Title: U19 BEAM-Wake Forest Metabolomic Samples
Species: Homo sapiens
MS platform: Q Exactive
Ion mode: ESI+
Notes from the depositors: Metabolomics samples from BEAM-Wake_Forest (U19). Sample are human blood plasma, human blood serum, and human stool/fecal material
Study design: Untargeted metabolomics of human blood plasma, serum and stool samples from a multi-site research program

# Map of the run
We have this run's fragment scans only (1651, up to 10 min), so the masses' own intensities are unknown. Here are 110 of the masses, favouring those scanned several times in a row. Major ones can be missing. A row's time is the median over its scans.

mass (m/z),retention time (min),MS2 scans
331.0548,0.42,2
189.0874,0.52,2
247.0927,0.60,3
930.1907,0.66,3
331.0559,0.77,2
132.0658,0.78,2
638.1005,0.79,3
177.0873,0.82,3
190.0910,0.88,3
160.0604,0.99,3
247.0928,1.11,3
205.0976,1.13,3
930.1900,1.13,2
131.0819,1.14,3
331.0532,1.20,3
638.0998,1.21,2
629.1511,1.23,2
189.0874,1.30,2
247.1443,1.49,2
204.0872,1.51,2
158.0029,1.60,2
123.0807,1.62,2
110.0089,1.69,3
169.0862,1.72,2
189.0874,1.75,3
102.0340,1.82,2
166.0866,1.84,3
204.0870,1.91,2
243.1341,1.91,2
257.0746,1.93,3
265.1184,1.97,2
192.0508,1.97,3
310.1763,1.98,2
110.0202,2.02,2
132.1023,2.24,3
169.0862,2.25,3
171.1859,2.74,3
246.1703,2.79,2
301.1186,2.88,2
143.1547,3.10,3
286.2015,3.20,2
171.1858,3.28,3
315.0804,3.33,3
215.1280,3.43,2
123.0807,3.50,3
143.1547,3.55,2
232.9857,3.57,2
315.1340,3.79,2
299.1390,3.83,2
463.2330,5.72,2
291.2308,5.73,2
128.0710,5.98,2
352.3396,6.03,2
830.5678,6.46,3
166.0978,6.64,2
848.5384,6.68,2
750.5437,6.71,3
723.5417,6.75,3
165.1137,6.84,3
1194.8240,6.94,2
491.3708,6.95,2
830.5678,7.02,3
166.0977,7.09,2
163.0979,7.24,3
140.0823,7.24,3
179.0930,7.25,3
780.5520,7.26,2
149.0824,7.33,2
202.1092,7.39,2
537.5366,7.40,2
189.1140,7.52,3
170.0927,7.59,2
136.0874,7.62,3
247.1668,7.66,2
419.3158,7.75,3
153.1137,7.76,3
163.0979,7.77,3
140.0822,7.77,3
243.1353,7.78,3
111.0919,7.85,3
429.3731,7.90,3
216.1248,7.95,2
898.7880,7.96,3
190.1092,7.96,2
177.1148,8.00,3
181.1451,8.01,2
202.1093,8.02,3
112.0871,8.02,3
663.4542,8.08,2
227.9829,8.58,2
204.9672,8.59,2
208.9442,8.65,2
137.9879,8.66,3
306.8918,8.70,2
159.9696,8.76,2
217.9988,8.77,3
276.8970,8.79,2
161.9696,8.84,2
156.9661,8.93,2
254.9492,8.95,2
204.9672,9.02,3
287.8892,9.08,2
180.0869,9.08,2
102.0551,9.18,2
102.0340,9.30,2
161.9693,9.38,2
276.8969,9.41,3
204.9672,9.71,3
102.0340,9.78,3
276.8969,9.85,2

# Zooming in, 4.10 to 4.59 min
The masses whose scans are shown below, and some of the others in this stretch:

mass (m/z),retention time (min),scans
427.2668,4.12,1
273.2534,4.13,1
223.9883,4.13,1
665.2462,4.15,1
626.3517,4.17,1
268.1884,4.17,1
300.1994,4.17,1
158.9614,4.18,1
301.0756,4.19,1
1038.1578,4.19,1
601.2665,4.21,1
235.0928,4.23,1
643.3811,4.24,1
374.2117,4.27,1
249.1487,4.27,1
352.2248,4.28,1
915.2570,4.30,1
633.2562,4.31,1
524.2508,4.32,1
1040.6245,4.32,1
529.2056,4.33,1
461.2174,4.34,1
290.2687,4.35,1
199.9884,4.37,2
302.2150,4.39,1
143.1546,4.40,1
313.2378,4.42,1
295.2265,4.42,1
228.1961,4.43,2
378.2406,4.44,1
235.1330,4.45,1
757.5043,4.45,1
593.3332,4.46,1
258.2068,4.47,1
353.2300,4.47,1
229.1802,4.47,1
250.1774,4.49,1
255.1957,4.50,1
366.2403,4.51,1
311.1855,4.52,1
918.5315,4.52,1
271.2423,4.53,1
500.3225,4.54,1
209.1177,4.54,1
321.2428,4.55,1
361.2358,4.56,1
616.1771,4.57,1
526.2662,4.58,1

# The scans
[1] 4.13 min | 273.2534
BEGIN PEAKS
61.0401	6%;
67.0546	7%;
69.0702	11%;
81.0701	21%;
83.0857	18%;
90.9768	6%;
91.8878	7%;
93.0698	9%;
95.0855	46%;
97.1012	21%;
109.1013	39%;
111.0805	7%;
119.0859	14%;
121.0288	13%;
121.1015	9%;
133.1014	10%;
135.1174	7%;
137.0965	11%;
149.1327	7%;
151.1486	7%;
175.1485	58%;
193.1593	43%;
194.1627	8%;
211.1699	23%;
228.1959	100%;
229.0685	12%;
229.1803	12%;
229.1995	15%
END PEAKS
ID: Mass differences fit C2H7N to 228.1959. By mass alone: 109.1013 C8H13+, 97.1012 C7H13+, 95.0855 C7H11+, 83.0857 C6H11+, 69.0702 C5H9+, 67.0546 C5H7+. Tentative formulas, best first: C15H33N2O2+, score 0.10.

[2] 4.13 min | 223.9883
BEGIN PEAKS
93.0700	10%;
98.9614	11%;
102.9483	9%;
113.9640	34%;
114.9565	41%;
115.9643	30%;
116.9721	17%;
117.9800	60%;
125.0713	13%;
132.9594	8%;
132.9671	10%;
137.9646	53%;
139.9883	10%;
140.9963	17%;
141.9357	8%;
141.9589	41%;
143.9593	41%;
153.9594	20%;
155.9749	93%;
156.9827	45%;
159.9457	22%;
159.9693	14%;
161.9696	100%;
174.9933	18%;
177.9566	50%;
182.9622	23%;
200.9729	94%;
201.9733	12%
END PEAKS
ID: Reads as inorganic or metal-containing ion.

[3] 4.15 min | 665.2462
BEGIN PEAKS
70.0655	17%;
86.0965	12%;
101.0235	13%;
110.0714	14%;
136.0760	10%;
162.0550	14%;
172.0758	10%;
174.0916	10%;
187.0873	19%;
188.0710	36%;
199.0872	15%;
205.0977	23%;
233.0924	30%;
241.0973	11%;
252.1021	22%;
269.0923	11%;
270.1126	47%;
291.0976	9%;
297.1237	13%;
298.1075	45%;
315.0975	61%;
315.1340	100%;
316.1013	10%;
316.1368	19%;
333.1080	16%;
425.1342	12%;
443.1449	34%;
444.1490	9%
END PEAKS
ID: By mass alone: 136.0760 C8H10NO+, 110.0714 C5H8N3+, 101.0235 C4H5O3+, 86.0965 C5H12N+, 70.0655 C4H8N+. Commonly read as 70.0655 (proline immonium), though other structures fit.

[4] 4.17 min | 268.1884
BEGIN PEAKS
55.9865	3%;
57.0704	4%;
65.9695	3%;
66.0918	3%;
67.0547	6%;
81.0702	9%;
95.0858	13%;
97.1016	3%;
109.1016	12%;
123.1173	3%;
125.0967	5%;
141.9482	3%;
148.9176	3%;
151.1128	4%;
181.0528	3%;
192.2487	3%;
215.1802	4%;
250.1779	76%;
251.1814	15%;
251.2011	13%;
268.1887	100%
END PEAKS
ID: Mass differences fit H2O to 250.1779. By mass alone: 67.0547 C5H7+, 57.0704 C4H9+. Tentative formulas, best first: C13H27NNaO3+, score 0.21.

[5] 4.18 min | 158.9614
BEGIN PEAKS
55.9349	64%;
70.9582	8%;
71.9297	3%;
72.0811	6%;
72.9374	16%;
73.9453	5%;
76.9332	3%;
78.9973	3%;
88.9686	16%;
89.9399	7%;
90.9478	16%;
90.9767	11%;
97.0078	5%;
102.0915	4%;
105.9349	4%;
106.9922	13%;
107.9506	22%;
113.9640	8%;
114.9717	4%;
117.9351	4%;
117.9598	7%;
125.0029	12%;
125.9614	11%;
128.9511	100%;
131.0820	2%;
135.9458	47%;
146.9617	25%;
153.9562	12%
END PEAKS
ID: Reads as salt cluster ion.

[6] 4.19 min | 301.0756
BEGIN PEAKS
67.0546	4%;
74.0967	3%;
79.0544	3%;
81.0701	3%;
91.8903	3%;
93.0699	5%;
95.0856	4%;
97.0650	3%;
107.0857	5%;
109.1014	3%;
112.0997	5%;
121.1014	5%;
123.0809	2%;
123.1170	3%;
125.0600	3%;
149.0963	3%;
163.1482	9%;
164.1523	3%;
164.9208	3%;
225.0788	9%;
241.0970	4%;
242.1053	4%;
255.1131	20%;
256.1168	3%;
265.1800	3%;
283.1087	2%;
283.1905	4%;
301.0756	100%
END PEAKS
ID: Best ion formula, uncertain: C18H15NaOP+. Another ion of the same compound would help confirm this.

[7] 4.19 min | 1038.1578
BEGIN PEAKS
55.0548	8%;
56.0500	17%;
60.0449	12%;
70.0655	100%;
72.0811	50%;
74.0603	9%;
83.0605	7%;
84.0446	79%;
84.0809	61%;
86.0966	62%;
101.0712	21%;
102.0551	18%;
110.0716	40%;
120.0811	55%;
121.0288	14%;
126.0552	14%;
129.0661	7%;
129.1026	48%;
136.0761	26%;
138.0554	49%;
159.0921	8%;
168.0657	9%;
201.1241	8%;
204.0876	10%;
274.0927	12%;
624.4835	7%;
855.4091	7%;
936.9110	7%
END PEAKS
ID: By mass alone: 168.0657 C8H10NO3+, 159.0921 C10H11N2+, 138.0554 C7H8NO2+, 136.0761 C8H10NO+, 129.1026 C6H13N2O+, 129.0661 C5H9N2O2+, 126.0552 C6H8NO2+, 120.0811 C8H10N+, 110.0716 C5H8N3+, 102.0551 C4H8NO2+, 101.0712 C4H9N2O+, 86.0966 C5H12N+, 84.0809 C5H10N+, 84.0446 C4H6NO+, 83.0605 C4H7N2+, 74.0603 C3H8NO+, 72.0811 C4H10N+, 70.0655 C4H8N+, 60.0449 C2H6NO+, 56.0500 C3H6N+, 55.0548 C4H7+. Commonly read as 136.0761 (tyrosine immonium), 120.0811 (phenylalanine immonium), 110.0716 (histidine immonium), though other structures fit.

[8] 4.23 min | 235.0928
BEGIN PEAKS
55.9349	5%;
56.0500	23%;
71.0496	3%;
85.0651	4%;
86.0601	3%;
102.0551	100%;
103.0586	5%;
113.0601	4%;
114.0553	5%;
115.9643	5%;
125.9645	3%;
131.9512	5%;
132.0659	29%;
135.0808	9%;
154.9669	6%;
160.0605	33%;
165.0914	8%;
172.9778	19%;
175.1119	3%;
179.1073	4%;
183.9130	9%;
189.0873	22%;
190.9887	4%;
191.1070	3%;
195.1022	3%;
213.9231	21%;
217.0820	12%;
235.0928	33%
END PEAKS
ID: [M+H]+ of C8H14N2O6; best candidate, uncertain: Ethylenediaminetriacetic acid, O=C(O)CNCCN(CC(=O)O)CC(=O)O. Class: Carboxylic acids and derivatives.
Assigned peaks:
- 56.0500: C3H6N+
- 85.0651: C5H9O+
- 102.0551: C4H8NO2+
- 114.0553: C5H8NO2+
- 132.0659: C5H10NO3+
- 160.0605: C6H10NO4+ loss of C2H5NO2
- 189.0873: C7H13N2O4+ loss of CH2O2
- 217.0820: C8H13N2O5+ loss of H2O
- 235.0928: precursor
Candidates for C8H14N2O6 [M+H]+, with the chance of each:
- Ethylenediaminetriacetic acid, O=C(O)CNCCN(CC(=O)O)CC(=O)O (66%)
- something else (34%)

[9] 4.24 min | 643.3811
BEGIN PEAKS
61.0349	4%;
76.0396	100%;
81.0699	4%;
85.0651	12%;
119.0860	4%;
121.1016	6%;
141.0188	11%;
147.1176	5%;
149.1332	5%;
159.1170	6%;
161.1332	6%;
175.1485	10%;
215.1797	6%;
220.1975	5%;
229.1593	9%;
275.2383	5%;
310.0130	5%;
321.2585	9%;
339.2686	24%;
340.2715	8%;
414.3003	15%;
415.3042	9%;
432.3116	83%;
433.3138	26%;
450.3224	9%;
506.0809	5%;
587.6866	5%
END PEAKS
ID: [M+NH4]+ of C32H51NO11; a weak lead is Glycochenodeoxycholic acid 3-glucuronide, CC(CCC(=O)NCC(=O)O)C1CCC2C3C(O)CC4CC(OC5OC(C(=O)O)C(O)C(O)C5O)CCC4(C)C3CCC12C or something close to it. Class: Steroids and steroid derivatives.
Assigned peaks:
- 76.0396: C2H6NO2+
- 81.0699: C6H9+
- 85.0651: C5H9O+
- 119.0860: C9H11+
- 121.1016: C9H13+
- 141.0188: C6H5O4+
- 147.1176: C11H15+
- 149.1332: C11H17+
- 159.1170: C12H15+
- 161.1332: C12H17+
- 175.1485: C13H19+
- 215.1797: C16H23+
- 229.1593: C16H21O+
- 275.2383: C19H31O+
- 321.2585: C24H33+
- 339.2686: C24H35O+
- 414.3003: C26H40NO3+
- 432.3116: C26H42NO4+
- 450.3224: C26H44NO5+
Candidates for C32H51NO11 [M+NH4]+, with the chance of each:
- Glycochenodeoxycholic acid 3-glucuronide, CC(CCC(=O)NCC(=O)O)C1CCC2C3C(O)CC4CC(OC5OC(C(=O)O)C(O)C(O)C5O)CCC4(C)C3CCC12C (33%)
- something else (67%)

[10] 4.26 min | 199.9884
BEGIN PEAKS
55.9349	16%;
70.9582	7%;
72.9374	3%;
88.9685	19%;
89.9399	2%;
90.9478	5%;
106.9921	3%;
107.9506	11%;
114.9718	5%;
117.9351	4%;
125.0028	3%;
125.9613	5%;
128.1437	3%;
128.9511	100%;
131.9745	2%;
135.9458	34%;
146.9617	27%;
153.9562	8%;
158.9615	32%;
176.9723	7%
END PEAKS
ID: Reads as inorganic or metal-containing ion.

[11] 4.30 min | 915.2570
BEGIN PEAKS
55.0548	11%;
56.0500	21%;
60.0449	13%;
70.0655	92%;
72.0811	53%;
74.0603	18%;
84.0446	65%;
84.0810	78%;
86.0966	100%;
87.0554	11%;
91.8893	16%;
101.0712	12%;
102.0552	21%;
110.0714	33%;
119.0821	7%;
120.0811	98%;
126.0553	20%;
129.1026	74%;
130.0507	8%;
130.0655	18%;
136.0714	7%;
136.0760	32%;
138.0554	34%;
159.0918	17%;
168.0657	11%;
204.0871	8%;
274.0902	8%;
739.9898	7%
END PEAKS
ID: By mass alone: 168.0657 C8H10NO3+, 159.0918 C10H11N2+, 138.0554 C7H8NO2+, 136.0760 C8H10NO+, 130.0655 C9H8N+, 129.1026 C6H13N2O+, 126.0553 C6H8NO2+, 120.0811 C8H10N+, 119.0821 C4H11N2O2+, 110.0714 C5H8N3+, 102.0552 C4H8NO2+, 101.0712 C4H9N2O+, 87.0554 C3H7N2O+, 86.0966 C5H12N+, 84.0810 C5H10N+, 84.0446 C4H6NO+, 74.0603 C3H8NO+, 72.0811 C4H10N+, 70.0655 C4H8N+, 60.0449 C2H6NO+, 56.0500 C3H6N+, 55.0548 C4H7+. Commonly read as 159.0918 (tryptophan immonium), 136.0760 (tyrosine immonium), 130.0655 (indole methylene), though other structures fit.

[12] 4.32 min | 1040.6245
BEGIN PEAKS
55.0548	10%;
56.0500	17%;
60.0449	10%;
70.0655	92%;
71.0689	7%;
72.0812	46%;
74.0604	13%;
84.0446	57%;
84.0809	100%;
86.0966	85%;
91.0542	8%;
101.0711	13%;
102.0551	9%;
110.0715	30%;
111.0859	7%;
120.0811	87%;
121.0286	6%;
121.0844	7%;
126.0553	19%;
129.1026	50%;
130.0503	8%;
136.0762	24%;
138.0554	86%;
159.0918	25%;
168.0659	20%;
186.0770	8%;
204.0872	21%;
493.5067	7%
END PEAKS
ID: By mass alone: 168.0659 C8H10NO3+, 159.0918 C10H11N2+, 138.0554 C7H8NO2+, 136.0762 C8H10NO+, 130.0503 C5H8NO3+, 129.1026 C6H13N2O+, 126.0553 C6H8NO2+, 120.0811 C8H10N+, 110.0715 C5H8N3+, 102.0551 C4H8NO2+, 101.0711 C4H9N2O+, 91.0542 C7H7+, 86.0966 C5H12N+, 84.0809 C5H10N+, 84.0446 C4H6NO+, 74.0604 C3H8NO+, 72.0812 C4H10N+, 70.0655 C4H8N+, 60.0449 C2H6NO+, 56.0500 C3H6N+, 55.0548 C4H7+. Commonly read as 159.0918 (tryptophan immonium), 136.0762 (tyrosine immonium), 120.0811 (phenylalanine immonium), though other structures fit.

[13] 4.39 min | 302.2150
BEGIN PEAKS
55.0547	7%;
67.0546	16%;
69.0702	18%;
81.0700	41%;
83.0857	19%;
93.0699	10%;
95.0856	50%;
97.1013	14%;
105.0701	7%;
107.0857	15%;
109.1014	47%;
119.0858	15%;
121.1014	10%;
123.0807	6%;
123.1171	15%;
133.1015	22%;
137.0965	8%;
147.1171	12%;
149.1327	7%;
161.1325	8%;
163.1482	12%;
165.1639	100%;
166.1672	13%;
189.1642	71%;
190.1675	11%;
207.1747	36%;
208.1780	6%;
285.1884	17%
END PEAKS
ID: Best ion formula, uncertain: C16H32NO2S+.
Assigned peaks:
- 55.0547: C4H7+
- 67.0546: C5H7+
- 69.0702: C5H9+
- 81.0700: C6H9+
- 83.0857: C6H11+
- 93.0699: C7H9+
- 95.0856: C7H11+
- 97.1013: C7H13+
- 105.0701: C8H9+
- 107.0857: C8H11+
- 109.1014: C8H13+
- 119.0858: C9H11+
- 121.1014: C9H13+
- 123.0807: C8H11O+
- 123.1171: C9H15+
- 133.1015: C10H13+
- 137.0965: C9H13O+
- 147.1171: C11H15+
- 149.1327: C11H17+
- 161.1325: C12H17+
- 163.1482: C12H19+
- 165.1639: C12H21+
- 189.1642: C14H21+
- 207.1747: C14H23O+
- 285.1884: C16H29O2S+ loss of NH3

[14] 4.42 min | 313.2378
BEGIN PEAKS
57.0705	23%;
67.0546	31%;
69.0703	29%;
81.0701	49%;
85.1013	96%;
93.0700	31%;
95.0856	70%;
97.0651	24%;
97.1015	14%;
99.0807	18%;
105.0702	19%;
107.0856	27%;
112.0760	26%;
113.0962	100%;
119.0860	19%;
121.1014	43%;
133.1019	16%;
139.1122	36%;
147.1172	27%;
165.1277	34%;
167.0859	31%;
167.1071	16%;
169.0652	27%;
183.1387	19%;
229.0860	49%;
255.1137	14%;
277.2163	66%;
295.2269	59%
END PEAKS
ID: The ion is C18H33O4+.
Assigned peaks:
- 57.0705: C4H9+
- 67.0546: C5H7+
- 69.0703: C5H9+
- 81.0701: C6H9+
- 85.1013: C6H13+
- 93.0700: C7H9+
- 95.0856: C7H11+
- 97.0651: C6H9O+
- 97.1015: C7H13+
- 99.0807: C6H11O+
- 105.0702: C8H9+
- 107.0856: C8H11+
- 113.0962: C7H13O+
- 119.0860: C9H11+
- 121.1014: C9H13+
- 133.1019: C10H13+
- 139.1122: C9H15O+
- 147.1172: C11H15+
- 165.1277: C11H17O+
- 167.1071: C10H15O2+
- 183.1387: C11H19O2+
- 277.2163: C18H29O2+ loss of 2 H2O
- 295.2269: C18H31O3+ loss of H2O

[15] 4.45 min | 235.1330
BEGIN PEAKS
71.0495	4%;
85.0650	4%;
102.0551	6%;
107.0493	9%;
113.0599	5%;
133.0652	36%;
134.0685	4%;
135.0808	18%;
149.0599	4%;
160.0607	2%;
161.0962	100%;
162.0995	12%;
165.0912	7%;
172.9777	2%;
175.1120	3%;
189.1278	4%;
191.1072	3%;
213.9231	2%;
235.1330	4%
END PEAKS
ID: The ion is C14H19O3+.
Assigned peaks:
- 85.0650: C5H9O+
- 107.0493: C7H7O+
- 113.0599: C6H9O2+
- 133.0652: C9H9O+
- 135.0808: C9H11O+
- 161.0962: C11H13O+ loss of C3H6O2
- 165.0912: C10H13O2+ loss of C4H6O
- 189.1278: C13H17O+ loss of CH2O2
- 235.1330: precursor

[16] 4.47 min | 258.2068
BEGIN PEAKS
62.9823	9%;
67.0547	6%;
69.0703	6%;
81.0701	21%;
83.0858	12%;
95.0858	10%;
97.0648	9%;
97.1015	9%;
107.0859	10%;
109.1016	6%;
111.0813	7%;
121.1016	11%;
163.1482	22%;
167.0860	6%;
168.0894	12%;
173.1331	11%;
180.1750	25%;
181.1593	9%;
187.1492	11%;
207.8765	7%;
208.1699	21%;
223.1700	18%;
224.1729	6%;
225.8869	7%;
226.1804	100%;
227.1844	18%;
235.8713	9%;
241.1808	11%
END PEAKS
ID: The ion is C14H28NO3+. Class: Fatty Acyls.
Assigned peaks:
- 67.0547: C5H7+
- 69.0703: C5H9+
- 81.0701: C6H9+
- 83.0858: C6H11+
- 95.0858: C7H11+
- 97.0648: C6H9O+
- 97.1015: C7H13+
- 107.0859: C8H11+
- 109.1016: C8H13+
- 111.0813: C7H11O+
- 121.1016: C9H13+
- 163.1482: C12H19+
- 173.1331: C13H17+
- 180.1750: C12H22N+ loss of C2H6O3
- 181.1593: C12H21O+ loss of C2H7NO2
- 187.1492: C14H19+
- 208.1699: C13H22NO+
- 223.1700: C14H23O2+ loss of H2O + NH3
- 226.1804: C13H24NO2+ loss of CH4O
- 241.1808: C14H25O3+ loss of NH3

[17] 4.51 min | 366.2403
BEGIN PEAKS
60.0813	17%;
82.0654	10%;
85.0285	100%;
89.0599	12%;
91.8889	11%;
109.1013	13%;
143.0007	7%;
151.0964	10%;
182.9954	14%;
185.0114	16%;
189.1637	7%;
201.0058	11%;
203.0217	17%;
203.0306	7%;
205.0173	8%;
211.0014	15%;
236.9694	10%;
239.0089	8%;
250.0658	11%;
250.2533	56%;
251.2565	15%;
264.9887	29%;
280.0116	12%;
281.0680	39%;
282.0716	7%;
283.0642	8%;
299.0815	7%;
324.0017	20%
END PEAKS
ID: Best ion formula, uncertain: C17H37NO5P+. This scan alone may not settle the call. Some main peaks are unassigned, so the spectrum may be mixed.

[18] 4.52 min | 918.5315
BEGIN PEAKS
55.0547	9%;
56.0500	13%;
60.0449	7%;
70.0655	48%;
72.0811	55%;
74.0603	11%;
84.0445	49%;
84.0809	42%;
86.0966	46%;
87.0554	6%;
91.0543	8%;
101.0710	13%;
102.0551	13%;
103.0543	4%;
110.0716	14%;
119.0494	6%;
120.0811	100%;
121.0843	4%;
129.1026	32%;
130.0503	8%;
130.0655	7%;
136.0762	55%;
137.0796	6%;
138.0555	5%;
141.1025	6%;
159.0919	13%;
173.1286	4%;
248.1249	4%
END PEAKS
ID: By mass alone: 159.0919 C10H11N2+, 141.1025 C7H13N2O+, 136.0762 C8H10NO+, 130.0655 C9H8N+, 130.0503 C5H8NO3+, 129.1026 C6H13N2O+, 120.0811 C8H10N+, 110.0716 C5H8N3+, 102.0551 C4H8NO2+, 101.0710 C4H9N2O+, 91.0543 C7H7+, 87.0554 C3H7N2O+, 86.0966 C5H12N+, 84.0809 C5H10N+, 84.0445 C4H6NO+, 74.0603 C3H8NO+, 72.0811 C4H10N+, 70.0655 C4H8N+, 60.0449 C2H6NO+, 56.0500 C3H6N+, 55.0547 C4H7+. Commonly read as 136.0762 (tyrosine immonium), 120.0811 (phenylalanine immonium), 86.0966 (leucine or isoleucine immonium), though other structures fit.

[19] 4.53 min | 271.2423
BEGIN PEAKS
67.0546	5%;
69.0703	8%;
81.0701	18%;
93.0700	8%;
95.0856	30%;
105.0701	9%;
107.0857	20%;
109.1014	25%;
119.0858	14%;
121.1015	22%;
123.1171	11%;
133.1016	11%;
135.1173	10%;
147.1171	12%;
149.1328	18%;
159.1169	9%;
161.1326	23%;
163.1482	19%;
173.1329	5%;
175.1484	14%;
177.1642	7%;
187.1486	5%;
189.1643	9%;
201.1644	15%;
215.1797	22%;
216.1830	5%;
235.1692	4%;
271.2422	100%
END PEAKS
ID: The ion is C20H31+.
Assigned peaks:
- 67.0546: C5H7+
- 69.0703: C5H9+
- 81.0701: C6H9+
- 93.0700: C7H9+
- 95.0856: C7H11+
- 105.0701: C8H9+
- 107.0857: C8H11+
- 109.1014: C8H13+
- 119.0858: C9H11+
- 121.1015: C9H13+
- 123.1171: C9H15+
- 133.1016: C10H13+
- 135.1173: C10H15+
- 147.1171: C11H15+
- 149.1328: C11H17+
- 159.1169: C12H15+
- 161.1326: C12H17+
- 163.1482: C12H19+
- 173.1329: C13H17+ loss of C7H14
- 175.1484: C13H19+ loss of C7H12
- 177.1642: C13H21+ loss of C7H10
- 187.1486: C14H19+ loss of C6H12
- 189.1643: C14H21+ loss of C6H10
- 201.1644: C15H21+ loss of C5H10
- 215.1797: C16H23+ loss of C4H8
- 271.2422: precursor

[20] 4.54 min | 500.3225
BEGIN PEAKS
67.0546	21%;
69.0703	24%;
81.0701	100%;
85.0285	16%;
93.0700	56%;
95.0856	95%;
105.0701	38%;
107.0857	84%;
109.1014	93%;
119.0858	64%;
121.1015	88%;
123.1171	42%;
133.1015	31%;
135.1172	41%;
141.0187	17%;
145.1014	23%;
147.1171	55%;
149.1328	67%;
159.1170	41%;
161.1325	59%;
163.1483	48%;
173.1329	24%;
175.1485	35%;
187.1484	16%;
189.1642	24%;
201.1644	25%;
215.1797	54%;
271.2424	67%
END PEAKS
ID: C26H46NO8+; most likely C26H42O8 as [M+NH4]+. No structure assigned.
Assigned peaks:
- 67.0546: C5H7+
- 69.0703: C5H9+
- 81.0701: C6H9+
- 85.0285: C4H5O2+
- 93.0700: C7H9+
- 95.0856: C7H11+
- 105.0701: C8H9+
- 107.0857: C8H11+
- 109.1014: C8H13+
- 119.0858: C9H11+
- 121.1015: C9H13+
- 123.1171: C9H15+
- 133.1015: C10H13+
- 135.1172: C10H15+
- 141.0187: C6H5O4+
- 145.1014: C11H13+
- 147.1171: C11H15+
- 149.1328: C11H17+
- 159.1170: C12H15+
- 161.1325: C12H17+
- 163.1483: C12H19+
- 173.1329: C13H17+
- 175.1485: C13H19+
- 187.1484: C14H19+
- 189.1642: C14H21+
- 201.1644: C15H21+
- 215.1797: C16H23+
- 271.2424: C20H31+

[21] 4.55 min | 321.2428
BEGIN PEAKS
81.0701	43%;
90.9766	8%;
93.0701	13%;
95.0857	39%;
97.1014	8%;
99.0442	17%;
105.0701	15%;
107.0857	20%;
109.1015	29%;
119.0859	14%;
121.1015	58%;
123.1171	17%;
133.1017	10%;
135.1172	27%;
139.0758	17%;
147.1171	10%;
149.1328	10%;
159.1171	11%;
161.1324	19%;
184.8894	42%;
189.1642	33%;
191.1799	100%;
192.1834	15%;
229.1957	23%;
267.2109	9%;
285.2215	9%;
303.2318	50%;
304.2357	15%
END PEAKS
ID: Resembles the [M+H]+ spectrum of Sclareolide (CC1(C)CCCC2(C)C1CCC1(C)OC(=O)CC12, m/z 251.2006); the precursor differs by +C4H6O. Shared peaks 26, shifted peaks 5. So [M+H]+ of C20H32O3. Treat the relationship as a lead only.
Assigned peaks:
- 81.0701: C6H9+
- 93.0701: C7H9+
- 95.0857: C7H11+
- 97.1014: C7H13+
- 107.0857: C8H11+
- 109.1015: C8H13+
- 119.0859: C9H11+
- 121.1015: C9H13+
- 123.1171: C9H15+
- 133.1017: C10H13+
- 135.1172: C10H15+
- 139.0758: C8H11O2+
- 147.1171: C11H15+
- 149.1328: C11H17+
- 159.1171: C12H15+
- 161.1324: C12H17+
- 189.1642: C14H21+
- 191.1799: C14H23+
- 285.2215: C20H29O+ loss of 2 H2O
- 303.2318: C20H31O2+ loss of H2O

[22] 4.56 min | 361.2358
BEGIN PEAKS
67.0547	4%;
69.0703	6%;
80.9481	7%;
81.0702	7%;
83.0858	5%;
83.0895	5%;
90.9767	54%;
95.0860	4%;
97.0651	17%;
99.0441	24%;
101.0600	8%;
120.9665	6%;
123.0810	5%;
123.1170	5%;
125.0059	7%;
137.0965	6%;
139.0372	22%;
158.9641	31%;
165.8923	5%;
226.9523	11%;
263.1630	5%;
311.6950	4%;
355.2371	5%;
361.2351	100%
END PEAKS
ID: The ion is C20H34NaO4+. This scan alone may not settle the call.

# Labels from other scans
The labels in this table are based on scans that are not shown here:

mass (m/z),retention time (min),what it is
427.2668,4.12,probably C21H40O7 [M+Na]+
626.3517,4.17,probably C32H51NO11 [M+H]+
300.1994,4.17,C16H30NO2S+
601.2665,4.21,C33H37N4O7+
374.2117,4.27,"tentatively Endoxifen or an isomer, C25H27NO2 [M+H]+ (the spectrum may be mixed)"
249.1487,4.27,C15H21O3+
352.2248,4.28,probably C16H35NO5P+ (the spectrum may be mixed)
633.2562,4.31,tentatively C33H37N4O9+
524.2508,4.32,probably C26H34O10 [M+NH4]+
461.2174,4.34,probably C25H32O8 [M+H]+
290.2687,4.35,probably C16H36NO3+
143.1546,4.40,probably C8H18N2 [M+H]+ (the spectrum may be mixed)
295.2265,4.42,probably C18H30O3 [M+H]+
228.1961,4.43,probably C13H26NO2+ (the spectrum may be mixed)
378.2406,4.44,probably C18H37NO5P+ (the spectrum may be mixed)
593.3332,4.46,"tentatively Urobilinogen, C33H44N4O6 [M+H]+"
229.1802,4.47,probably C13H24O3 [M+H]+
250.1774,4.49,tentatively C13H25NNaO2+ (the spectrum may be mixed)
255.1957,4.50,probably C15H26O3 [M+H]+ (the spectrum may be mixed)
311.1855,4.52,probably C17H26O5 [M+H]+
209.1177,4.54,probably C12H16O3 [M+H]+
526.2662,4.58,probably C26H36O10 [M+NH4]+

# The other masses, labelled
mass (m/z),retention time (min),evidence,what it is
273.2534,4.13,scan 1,unknown
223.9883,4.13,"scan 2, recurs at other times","probably an inorganic or metal-containing ion (perhaps background, or a peak's tail)"
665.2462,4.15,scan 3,unknown
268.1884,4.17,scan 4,unknown
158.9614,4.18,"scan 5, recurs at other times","probably a salt cluster ion (perhaps background, or a peak's tail)"
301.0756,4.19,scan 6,tentatively C18H15NaOP+
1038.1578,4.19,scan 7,unknown
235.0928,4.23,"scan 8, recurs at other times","tentatively Ethylenediaminetriacetic acid, C8H14N2O6 [M+H]+ (perhaps background, or a peak's tail)"
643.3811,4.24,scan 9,"tentatively Glycochenodeoxycholic acid 3-glucuronide or an isomer, C32H51NO11 [M+NH4]+"
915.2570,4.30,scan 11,unknown
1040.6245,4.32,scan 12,unknown
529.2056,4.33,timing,probably [M+Na]+ of the molecule that gives 524.2508 (C26H34O10)
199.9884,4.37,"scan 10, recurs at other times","probably an inorganic or metal-containing ion (perhaps background, or a peak's tail)"
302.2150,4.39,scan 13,tentatively C16H32NO2S+
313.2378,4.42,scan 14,C18H33O4+
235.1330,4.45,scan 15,C14H19O3+
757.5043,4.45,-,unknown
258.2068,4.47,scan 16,C14H28NO3+
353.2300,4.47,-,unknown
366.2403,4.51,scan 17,tentatively C17H37NO5P+ (the spectrum may be mixed)
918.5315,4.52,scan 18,unknown
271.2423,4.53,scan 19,C20H31+
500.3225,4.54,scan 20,probably C26H42O8 [M+NH4]+
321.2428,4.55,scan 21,probably C20H32O3 [M+H]+
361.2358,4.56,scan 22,probably C20H34NaO4+
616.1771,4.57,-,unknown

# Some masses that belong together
- At 4.32 min, 2 masses probably come from one molecule, C26H34O10: 524.2508 [M+NH4]+ and 529.2056 [M+Na]+.